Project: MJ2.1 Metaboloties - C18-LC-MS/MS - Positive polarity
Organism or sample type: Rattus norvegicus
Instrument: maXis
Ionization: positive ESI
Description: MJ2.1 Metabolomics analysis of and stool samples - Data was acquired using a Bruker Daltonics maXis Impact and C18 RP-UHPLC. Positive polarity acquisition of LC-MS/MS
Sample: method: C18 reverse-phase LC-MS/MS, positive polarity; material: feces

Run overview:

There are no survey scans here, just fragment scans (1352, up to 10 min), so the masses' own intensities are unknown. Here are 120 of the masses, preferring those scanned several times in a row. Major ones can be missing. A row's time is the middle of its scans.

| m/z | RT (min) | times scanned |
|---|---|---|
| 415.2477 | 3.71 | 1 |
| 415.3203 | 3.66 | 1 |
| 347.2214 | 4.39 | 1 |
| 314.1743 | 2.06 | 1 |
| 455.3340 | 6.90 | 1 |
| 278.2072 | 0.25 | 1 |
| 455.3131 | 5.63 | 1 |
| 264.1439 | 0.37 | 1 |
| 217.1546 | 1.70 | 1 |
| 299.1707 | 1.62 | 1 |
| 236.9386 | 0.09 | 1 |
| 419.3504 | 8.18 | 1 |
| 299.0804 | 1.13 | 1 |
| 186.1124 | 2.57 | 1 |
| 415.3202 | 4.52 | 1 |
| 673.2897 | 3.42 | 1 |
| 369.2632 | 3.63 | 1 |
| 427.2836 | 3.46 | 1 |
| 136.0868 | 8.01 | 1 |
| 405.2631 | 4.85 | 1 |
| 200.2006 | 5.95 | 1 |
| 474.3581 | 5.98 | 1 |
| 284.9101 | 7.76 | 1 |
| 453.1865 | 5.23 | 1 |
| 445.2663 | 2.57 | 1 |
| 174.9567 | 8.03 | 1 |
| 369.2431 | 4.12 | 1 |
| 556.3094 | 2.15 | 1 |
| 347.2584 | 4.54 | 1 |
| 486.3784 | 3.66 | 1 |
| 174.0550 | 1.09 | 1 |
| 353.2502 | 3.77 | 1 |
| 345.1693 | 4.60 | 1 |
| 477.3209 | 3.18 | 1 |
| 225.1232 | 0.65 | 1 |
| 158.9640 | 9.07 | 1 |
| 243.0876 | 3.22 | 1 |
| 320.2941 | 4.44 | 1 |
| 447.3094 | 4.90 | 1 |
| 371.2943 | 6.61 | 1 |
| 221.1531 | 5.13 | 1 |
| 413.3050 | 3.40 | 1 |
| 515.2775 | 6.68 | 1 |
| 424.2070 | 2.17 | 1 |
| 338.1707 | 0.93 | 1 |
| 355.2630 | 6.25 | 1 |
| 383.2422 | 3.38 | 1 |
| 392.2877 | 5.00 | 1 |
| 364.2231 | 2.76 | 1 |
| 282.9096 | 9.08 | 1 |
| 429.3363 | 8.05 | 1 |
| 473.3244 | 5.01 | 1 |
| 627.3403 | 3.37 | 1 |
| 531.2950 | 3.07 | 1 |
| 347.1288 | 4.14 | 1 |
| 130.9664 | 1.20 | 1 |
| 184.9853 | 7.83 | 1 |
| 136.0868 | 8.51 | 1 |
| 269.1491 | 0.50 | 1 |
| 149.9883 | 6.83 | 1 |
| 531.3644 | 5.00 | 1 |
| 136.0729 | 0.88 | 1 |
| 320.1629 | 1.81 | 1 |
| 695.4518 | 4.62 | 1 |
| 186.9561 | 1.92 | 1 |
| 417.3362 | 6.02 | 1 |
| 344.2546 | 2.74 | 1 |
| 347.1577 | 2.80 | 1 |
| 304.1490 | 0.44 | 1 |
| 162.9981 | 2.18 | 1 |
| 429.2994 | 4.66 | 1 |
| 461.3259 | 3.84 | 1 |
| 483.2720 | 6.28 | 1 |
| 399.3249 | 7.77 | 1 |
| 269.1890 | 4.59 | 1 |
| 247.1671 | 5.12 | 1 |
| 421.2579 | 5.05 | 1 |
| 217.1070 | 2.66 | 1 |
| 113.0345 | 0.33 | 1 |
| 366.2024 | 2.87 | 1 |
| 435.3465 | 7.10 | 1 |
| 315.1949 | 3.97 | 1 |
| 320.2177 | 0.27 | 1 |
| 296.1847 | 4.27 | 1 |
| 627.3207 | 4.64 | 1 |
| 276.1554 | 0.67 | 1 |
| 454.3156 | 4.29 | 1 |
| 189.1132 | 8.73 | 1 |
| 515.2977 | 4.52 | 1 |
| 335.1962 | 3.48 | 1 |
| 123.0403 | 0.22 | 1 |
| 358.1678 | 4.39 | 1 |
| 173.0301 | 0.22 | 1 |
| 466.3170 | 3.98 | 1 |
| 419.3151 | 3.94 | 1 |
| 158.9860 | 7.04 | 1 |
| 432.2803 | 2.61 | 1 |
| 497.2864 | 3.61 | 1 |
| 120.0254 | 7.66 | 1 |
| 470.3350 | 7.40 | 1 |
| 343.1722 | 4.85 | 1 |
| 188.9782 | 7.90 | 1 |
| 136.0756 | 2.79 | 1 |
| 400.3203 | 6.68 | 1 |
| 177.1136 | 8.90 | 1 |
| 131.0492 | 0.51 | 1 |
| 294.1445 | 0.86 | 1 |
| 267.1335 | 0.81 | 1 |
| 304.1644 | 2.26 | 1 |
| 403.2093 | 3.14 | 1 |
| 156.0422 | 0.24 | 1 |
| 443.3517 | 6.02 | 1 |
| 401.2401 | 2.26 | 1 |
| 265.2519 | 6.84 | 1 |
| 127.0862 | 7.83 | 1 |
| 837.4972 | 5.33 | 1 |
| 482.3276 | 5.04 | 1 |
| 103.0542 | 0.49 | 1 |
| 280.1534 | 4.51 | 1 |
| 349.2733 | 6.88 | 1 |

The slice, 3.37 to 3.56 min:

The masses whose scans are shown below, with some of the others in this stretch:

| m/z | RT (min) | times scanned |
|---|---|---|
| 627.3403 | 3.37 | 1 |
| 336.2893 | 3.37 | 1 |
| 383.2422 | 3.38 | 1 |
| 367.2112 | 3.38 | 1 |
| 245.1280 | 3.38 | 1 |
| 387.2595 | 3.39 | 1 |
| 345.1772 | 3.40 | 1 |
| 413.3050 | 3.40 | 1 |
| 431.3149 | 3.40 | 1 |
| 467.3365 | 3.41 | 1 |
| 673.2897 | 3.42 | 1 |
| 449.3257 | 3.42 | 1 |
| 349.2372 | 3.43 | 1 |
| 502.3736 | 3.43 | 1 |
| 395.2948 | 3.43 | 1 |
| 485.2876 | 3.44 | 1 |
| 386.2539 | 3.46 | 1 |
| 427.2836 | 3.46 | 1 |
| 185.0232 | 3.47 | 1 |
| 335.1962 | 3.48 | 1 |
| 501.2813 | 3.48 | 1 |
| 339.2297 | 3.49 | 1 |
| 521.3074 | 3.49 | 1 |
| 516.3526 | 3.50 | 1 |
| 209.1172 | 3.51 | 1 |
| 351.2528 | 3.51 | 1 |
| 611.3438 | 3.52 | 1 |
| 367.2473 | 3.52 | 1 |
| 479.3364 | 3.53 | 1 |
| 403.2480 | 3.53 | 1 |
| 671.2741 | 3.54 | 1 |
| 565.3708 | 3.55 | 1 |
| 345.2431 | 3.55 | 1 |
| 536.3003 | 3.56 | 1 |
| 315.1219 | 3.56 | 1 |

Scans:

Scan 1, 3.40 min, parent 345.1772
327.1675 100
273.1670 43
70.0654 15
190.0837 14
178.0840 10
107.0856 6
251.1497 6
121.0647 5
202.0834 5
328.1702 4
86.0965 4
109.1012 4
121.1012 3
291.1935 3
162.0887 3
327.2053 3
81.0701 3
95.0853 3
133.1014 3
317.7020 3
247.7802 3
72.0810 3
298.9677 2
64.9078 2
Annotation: Losses from the precursor: H2O to 327.1675. Fragments with one fitting formula: 107.0856 C8H11+, 70.0654 C4H8N+. Candidate ion formulas, none certain: C14H25N4O6+ 0.33.

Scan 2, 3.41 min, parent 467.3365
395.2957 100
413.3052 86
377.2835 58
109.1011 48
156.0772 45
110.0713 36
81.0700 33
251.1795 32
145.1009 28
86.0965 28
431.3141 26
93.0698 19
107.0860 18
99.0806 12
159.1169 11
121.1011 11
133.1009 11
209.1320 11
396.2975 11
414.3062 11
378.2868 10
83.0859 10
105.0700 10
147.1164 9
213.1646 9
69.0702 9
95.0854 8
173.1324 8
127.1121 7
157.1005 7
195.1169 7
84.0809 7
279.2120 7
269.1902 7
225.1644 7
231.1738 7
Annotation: Losses from the precursor: 2 H2O to 431.3141, 3 H2O to 413.3052. Fragments with one fitting formula: 173.1324 C13H17+, 159.1169 C12H15+, 157.1005 C12H13+, 147.1164 C11H15+, 145.1009 C11H13+, 133.1009 C10H13+, 127.1121 C8H15O+, 121.1011 C9H13+, 110.0713 C5H8N3+, 109.1011 C8H13+, 107.0860 C8H11+, 105.0700 C8H9+, 99.0806 C6H11O+, 95.0854 C7H11+, 93.0698 C7H9+, 86.0965 C5H12N+, 84.0809 C5H10N+, 83.0859 C6H11+, 81.0700 C6H9+, 69.0702 C5H9+. Commonly read as 110.0713 (histidine immonium), 86.0965 (leucine or isoleucine immonium), though other structures fit.

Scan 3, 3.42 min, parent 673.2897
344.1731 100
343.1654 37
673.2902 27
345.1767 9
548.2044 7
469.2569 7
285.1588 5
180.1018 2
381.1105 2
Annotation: Candidate ion formulas, none certain: C41H41N2O7+ 0.08.

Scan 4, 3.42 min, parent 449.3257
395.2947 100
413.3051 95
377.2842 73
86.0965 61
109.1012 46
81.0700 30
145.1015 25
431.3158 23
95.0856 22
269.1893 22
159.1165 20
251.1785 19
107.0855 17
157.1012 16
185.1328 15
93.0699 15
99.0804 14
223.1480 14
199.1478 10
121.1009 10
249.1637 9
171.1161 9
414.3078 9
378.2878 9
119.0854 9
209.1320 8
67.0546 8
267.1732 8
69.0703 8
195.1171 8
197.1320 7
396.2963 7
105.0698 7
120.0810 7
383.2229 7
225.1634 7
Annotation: Losses from the precursor: H2O to 431.3158, 2 H2O to 413.3051, 3 H2O to 395.2947. Fragments with one fitting formula: 171.1161 C13H15+, 159.1165 C12H15+, 157.1012 C12H13+, 145.1015 C11H13+, 121.1009 C9H13+, 120.0810 C8H10N+, 119.0854 C9H11+, 109.1012 C8H13+, 107.0855 C8H11+, 105.0698 C8H9+, 95.0856 C7H11+, 93.0699 C7H9+, 86.0965 C5H12N+, 81.0700 C6H9+, 69.0703 C5H9+, 67.0546 C5H7+. Commonly read as 86.0965 (leucine or isoleucine immonium), though other structures fit.

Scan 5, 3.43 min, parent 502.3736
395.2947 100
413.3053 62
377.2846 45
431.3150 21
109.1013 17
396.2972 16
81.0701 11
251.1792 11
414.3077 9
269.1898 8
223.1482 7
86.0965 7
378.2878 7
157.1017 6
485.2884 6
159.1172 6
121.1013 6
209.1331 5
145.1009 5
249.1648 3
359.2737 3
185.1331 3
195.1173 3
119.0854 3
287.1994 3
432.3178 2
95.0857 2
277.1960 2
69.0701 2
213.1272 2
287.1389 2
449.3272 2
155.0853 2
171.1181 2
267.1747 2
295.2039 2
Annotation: Likely formula C27H48O7 ([M+NH4]+, ion C27H52NO7+).

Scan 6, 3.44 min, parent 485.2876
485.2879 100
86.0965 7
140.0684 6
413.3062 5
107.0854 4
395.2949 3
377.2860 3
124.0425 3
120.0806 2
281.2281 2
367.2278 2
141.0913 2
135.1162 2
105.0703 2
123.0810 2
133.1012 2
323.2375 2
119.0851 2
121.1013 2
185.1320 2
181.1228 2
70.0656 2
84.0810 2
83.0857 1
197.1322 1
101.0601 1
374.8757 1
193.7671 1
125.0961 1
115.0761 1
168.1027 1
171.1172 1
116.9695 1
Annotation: Fragments with one fitting formula: 171.1172 C13H15+, 168.1027 C9H14NO2+, 141.0913 C8H13O2+, 135.1162 C10H15+, 133.1012 C10H13+, 123.0810 C8H11O+, 121.1013 C9H13+, 120.0806 C8H10N+, 119.0851 C9H11+, 115.0761 C6H11O2+, 107.0854 C8H11+, 105.0703 C8H9+, 101.0601 C5H9O2+, 86.0965 C5H12N+, 84.0810 C5H10N+, 83.0857 C6H11+, 70.0656 C4H8N+. Commonly read as 120.0806 (phenylalanine immonium), 86.0965 (leucine or isoleucine immonium), 84.0810 (lysine or pipecolate immonium), though other structures fit.

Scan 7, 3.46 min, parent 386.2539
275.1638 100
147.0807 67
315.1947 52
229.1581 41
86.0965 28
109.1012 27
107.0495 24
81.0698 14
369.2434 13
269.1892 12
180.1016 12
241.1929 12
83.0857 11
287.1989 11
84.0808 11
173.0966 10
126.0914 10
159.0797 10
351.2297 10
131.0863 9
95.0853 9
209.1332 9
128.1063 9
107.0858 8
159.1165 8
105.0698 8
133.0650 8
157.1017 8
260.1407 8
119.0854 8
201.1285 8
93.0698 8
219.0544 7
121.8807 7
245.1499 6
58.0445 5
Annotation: Tentative composition C20H36NO6+. This ion alone may not settle the call. (p = 0.88).
Annotated peaks:
  81.0698: C6H9+
  83.0857: C6H11+
  93.0698: C7H9+
  95.0853: C7H11+
  105.0698: C8H9+
  107.0495: C7H7O+
  107.0858: C8H11+
  109.1012: C8H13+
  119.0854: C9H11+
  131.0863: C10H11+
  133.0650: C9H9O+
  147.0807: C10H11O+
  157.1017: C12H13+
  159.0797: C11H11O+
  159.1165: C12H15+
  173.0966: C12H13O+
  180.1016: C10H14NO2+
  201.1285: C14H17O+
  209.1332: C16H17+
  269.1892: C19H25O+
  275.1638: C17H23O3+
  315.1947: C20H27O3+

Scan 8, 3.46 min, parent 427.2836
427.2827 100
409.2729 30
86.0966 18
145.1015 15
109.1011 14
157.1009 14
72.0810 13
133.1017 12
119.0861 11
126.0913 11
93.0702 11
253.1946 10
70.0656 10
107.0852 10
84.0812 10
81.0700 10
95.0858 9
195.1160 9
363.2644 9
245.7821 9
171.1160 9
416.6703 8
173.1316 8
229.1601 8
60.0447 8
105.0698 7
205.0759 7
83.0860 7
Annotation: Losses from the precursor: H2O to 409.2729. Fragments with one fitting formula: 173.1316 C13H17+, 171.1160 C13H15+, 157.1009 C12H13+, 145.1015 C11H13+, 133.1017 C10H13+, 119.0861 C9H11+, 109.1011 C8H13+, 107.0852 C8H11+, 105.0698 C8H9+, 95.0858 C7H11+, 93.0702 C7H9+, 86.0966 C5H12N+, 84.0812 C5H10N+, 83.0860 C6H11+, 81.0700 C6H9+, 72.0810 C4H10N+, 70.0656 C4H8N+, 60.0447 C2H6NO+. Commonly read as 86.0966 (leucine or isoleucine immonium), 84.0812 (lysine or pipecolate immonium), 70.0656 (proline immonium), though other structures fit.

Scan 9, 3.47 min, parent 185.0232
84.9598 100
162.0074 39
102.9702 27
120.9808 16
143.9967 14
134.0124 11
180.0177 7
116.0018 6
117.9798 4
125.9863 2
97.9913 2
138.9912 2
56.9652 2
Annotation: Likely calcium adduct ion: CaC5H9N2O3+. (p = 0.93)

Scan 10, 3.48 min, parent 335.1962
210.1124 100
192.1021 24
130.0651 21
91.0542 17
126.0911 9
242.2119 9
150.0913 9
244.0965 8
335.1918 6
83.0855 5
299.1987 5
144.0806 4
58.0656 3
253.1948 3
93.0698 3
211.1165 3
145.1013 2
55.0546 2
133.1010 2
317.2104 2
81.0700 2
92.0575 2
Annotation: Fragments with one fitting formula: 130.0651 C9H8N+, 91.0542 C7H7+, 83.0855 C6H11+. Commonly read as 130.0651 (indole methylene), 91.0542 (benzyl or tropylium), though other structures fit. Candidate ion formulas, none certain: C18H27N2O4+ 0.35.

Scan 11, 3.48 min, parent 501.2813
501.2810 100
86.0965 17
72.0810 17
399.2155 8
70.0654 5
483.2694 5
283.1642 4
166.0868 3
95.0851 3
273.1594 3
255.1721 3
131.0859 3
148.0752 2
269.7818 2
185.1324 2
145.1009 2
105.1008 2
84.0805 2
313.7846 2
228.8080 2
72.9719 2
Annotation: Losses from the precursor: H2O to 483.2694. Fragments with one fitting formula: 145.1009 C11H13+, 131.0859 C10H11+, 95.0851 C7H11+, 86.0965 C5H12N+, 84.0805 C5H10N+, 72.0810 C4H10N+, 70.0654 C4H8N+. Commonly read as 86.0965 (leucine or isoleucine immonium), 70.0654 (proline immonium), though other structures fit.

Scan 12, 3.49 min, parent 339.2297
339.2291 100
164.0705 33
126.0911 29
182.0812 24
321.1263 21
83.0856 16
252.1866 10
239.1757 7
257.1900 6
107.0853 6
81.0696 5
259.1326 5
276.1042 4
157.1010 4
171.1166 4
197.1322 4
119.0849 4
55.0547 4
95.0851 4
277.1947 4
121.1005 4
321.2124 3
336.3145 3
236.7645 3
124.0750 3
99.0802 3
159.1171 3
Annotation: Tentative composition C21H32NaO2+. This ion alone may not settle the call.

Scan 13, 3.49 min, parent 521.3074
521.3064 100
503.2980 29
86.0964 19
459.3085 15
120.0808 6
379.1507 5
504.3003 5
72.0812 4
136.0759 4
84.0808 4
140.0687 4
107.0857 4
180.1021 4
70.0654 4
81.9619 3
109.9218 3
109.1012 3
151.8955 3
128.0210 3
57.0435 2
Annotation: Losses from the precursor: H2O to 503.2980. Fragments with one fitting formula: 136.0759 C8H10NO+, 120.0808 C8H10N+, 109.1012 C8H13+, 107.0857 C8H11+, 86.0964 C5H12N+, 84.0808 C5H10N+, 72.0812 C4H10N+, 70.0654 C4H8N+. Commonly read as 120.0808 (phenylalanine immonium), 86.0964 (leucine or isoleucine immonium), though other structures fit.

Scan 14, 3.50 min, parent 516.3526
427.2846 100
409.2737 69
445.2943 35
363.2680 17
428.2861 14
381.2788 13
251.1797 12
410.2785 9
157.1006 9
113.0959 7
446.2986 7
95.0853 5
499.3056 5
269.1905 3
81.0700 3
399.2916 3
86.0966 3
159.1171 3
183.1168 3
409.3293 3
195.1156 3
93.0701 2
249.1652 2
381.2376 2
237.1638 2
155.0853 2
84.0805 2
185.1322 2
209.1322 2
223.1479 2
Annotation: Likely formula C27H46O8 ([M+NH4]+, ion C27H50NO8+). (p = 0.88). Class: Steroids and steroid derivatives.
Annotated peaks:
  95.0853: C7H11+
  113.0959: C7H13O+
  157.1006: C12H13+
  251.1797: C19H23+
  381.2788: C26H37O2+
  427.2846: C27H39O4+
  445.2943: C27H41O5+

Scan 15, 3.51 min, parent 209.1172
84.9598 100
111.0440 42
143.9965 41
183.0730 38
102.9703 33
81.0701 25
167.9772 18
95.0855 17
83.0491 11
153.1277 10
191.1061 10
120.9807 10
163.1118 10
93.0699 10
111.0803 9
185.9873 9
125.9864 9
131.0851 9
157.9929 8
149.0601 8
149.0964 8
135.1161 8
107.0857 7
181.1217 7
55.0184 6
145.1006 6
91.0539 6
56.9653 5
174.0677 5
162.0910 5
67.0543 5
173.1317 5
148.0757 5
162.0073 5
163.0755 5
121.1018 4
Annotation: Likely calcium adduct ion: CaC6H21N2O3+. (p = 0.59)

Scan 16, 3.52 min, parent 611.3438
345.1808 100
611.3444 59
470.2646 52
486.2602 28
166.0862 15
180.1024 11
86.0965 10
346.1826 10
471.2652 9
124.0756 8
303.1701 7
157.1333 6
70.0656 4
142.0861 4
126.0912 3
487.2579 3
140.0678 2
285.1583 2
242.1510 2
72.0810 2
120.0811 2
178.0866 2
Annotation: Likely formula C33H46N4O7 ([M+H]+, ion C33H47N4O7+). (p = 0.86). Class: Tetrapyrroles and derivatives.
Structure candidates for C33H46N4O7 [M+H]+, most likely first:
  CCC1C(C=C2NC(Cc3[nH]c(CC4NC(=O)C(C(C)O)=C4C)c(C)c3CCC(=O)O)=C(CCC(=O)O)C2C)NC(=O)C1C (9%)
  CCC1C(CC2=NC(Cc3[nH]c(CC4NC(=O)C(CCO)=C4C)c(C)c3CCC(=O)O)C(CCC(=O)O)=C2C)NC(=O)C1C (in silico) (7%)
  CCC1=C(C)C(Cc2[nH]c(Cc3[nH]c(CC4NC(=O)C(C)C4CCO)c(C)c3CCC(=O)O)c(CCC(=O)O)c2C)NC1=O (in silico) (4%)
  none of these (80%)
Annotated peaks:
  86.0965: C5H12N+
  124.0756: C7H10NO+
  157.1333: C8H17N2O+
  166.0862: C9H12NO2+
  180.1024: C10H14NO2+
  303.1701: C17H23N2O3+
  345.1808: C19H25N2O4+
  470.2646: C26H36N3O5+
  486.2602: C26H36N3O6+
  611.3444: C33H47N4O7+ precursor

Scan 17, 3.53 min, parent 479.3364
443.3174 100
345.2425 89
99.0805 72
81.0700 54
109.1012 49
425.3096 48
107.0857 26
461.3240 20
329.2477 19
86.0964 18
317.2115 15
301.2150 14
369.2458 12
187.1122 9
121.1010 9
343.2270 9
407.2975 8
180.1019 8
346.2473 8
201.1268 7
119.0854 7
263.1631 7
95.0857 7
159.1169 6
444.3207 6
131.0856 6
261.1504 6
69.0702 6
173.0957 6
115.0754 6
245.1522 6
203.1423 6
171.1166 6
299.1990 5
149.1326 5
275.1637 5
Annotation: Losses from the precursor: 2 H2O to 443.3174. Fragments with one fitting formula: 171.1166 C13H15+, 159.1169 C12H15+, 149.1326 C11H17+, 131.0856 C10H11+, 121.1010 C9H13+, 119.0854 C9H11+, 109.1012 C8H13+, 107.0857 C8H11+, 99.0805 C6H11O+, 95.0857 C7H11+, 86.0964 C5H12N+, 81.0700 C6H9+, 69.0702 C5H9+. Commonly read as 86.0964 (leucine or isoleucine immonium), though other structures fit.

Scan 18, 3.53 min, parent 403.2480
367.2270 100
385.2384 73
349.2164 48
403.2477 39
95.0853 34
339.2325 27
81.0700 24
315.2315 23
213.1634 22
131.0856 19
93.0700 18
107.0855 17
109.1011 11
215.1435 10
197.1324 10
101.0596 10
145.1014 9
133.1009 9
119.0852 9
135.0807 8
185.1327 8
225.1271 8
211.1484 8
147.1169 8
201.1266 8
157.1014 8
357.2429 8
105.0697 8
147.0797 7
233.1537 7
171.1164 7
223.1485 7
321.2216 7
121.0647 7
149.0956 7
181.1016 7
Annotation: Likely formula C24H34O5 ([M+H]+, ion C24H35O5+). (p = 0.76). Class: Steroids and steroid derivatives. A better scan would help confirm this.
Structure candidates for C24H34O5 [M+H]+, most likely first:
  Dehydrocholic acid, CC(CCC(=O)O)C1CCC2C3C(=O)CC4CC(=O)CCC4(C)C3CC(=O)C12C (18%)
  CC(CCC(=O)O)C1CCC2C3CC(=O)C4CC(=O)CCC4(C)C3CC(=O)C12C (5%)
  3,12,15-Trioxo-5beta-cholan-24-oic Acid, CC(CCC(=O)O)C1CC(=O)C2C3CCC4CC(=O)CCC4(C)C3CC(=O)C12C (3%)
  none of these (74%)
Annotated peaks:
  81.0700: C6H9+
  93.0700: C7H9+
  95.0853: C7H11+
  101.0596: C5H9O2+
  105.0697: C8H9+
  107.0855: C8H11+
  109.1011: C8H13+
  119.0852: C9H11+
  121.0647: C8H9O+
  131.0856: C10H11+
  133.1009: C10H13+
  135.0807: C9H11O+
  145.1014: C11H13+
  147.0797: C10H11O+
  147.1169: C11H15+
  149.0956: C10H13O+
  157.1014: C12H13+
  171.1164: C13H15+
  181.1016: C14H13+
  185.1327: C14H17+
  197.1324: C15H17+
  201.1266: C14H17O+
  211.1484: C16H19+
  213.1634: C16H21+
  215.1435: C15H19O+
  223.1485: C17H19+
  225.1271: C16H17O+
  233.1537: C15H21O2+
  315.2315: C21H31O2+ (C3H4O3 lost)
  321.2216: C23H29O+
  339.2325: C23H31O2+ (CH2O2 + H2O lost)
  349.2164: C24H29O2+ (3 H2O lost)
  357.2429: C23H33O3+ (CH2O2 lost)
  367.2270: C24H31O3+ (2 H2O lost)
  385.2384: C24H33O4+ (H2O lost)
  403.2477: C24H35O5+ precursor

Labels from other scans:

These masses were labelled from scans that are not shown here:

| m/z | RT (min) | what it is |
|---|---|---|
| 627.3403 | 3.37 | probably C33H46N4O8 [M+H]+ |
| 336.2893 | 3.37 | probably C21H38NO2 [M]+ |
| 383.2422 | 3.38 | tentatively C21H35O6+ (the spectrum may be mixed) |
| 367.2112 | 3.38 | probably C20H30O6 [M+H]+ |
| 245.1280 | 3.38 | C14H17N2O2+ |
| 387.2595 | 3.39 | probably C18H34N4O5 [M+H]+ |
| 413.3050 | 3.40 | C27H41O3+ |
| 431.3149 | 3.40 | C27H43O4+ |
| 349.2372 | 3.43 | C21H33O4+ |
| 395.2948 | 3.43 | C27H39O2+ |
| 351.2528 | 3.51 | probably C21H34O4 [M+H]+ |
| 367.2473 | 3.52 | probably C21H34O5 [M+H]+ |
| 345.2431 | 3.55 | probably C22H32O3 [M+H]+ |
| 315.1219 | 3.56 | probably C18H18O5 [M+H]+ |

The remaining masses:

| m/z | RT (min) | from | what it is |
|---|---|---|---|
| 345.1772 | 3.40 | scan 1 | unknown |
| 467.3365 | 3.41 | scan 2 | unknown |
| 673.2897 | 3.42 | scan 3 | unknown |
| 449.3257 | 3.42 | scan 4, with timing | probably [M+H-2H2O]+ of the molecule that gives 502.3736 (C27H48O7) |
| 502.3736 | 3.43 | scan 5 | probably C27H48O7 [M+NH4]+ |
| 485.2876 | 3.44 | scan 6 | unknown |
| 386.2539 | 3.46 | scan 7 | tentatively C20H36NO6+ |
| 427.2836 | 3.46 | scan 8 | unknown |
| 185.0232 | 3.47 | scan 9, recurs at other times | probably a calcium adduct ion (perhaps background, or a peak's tail) |
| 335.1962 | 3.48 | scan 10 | unknown |
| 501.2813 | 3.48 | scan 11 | unknown |
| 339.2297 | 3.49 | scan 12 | tentatively C21H32NaO2+ |
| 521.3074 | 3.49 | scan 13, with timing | probably [M+Na]+ of the molecule that gives 516.3526 (C27H46O8) |
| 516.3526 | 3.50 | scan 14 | probably C27H46O8 [M+NH4]+ |
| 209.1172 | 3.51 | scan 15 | probably a calcium adduct ion |
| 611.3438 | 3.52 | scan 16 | probably C33H46N4O7 [M+H]+ |
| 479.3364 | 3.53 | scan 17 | unknown |
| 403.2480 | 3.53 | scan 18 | probably C24H34O5 [M+H]+ |
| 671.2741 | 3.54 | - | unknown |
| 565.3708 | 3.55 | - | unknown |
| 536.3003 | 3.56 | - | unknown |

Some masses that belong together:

- At 3.43 min, 2 masses probably come from one molecule, C27H48O7: 502.3736 [M+NH4]+ and 449.3257 [M+H-2H2O]+.
- At 3.50 min, 2 masses probably come from one molecule, C27H46O8: 516.3526 [M+NH4]+ and 521.3074 [M+Na]+.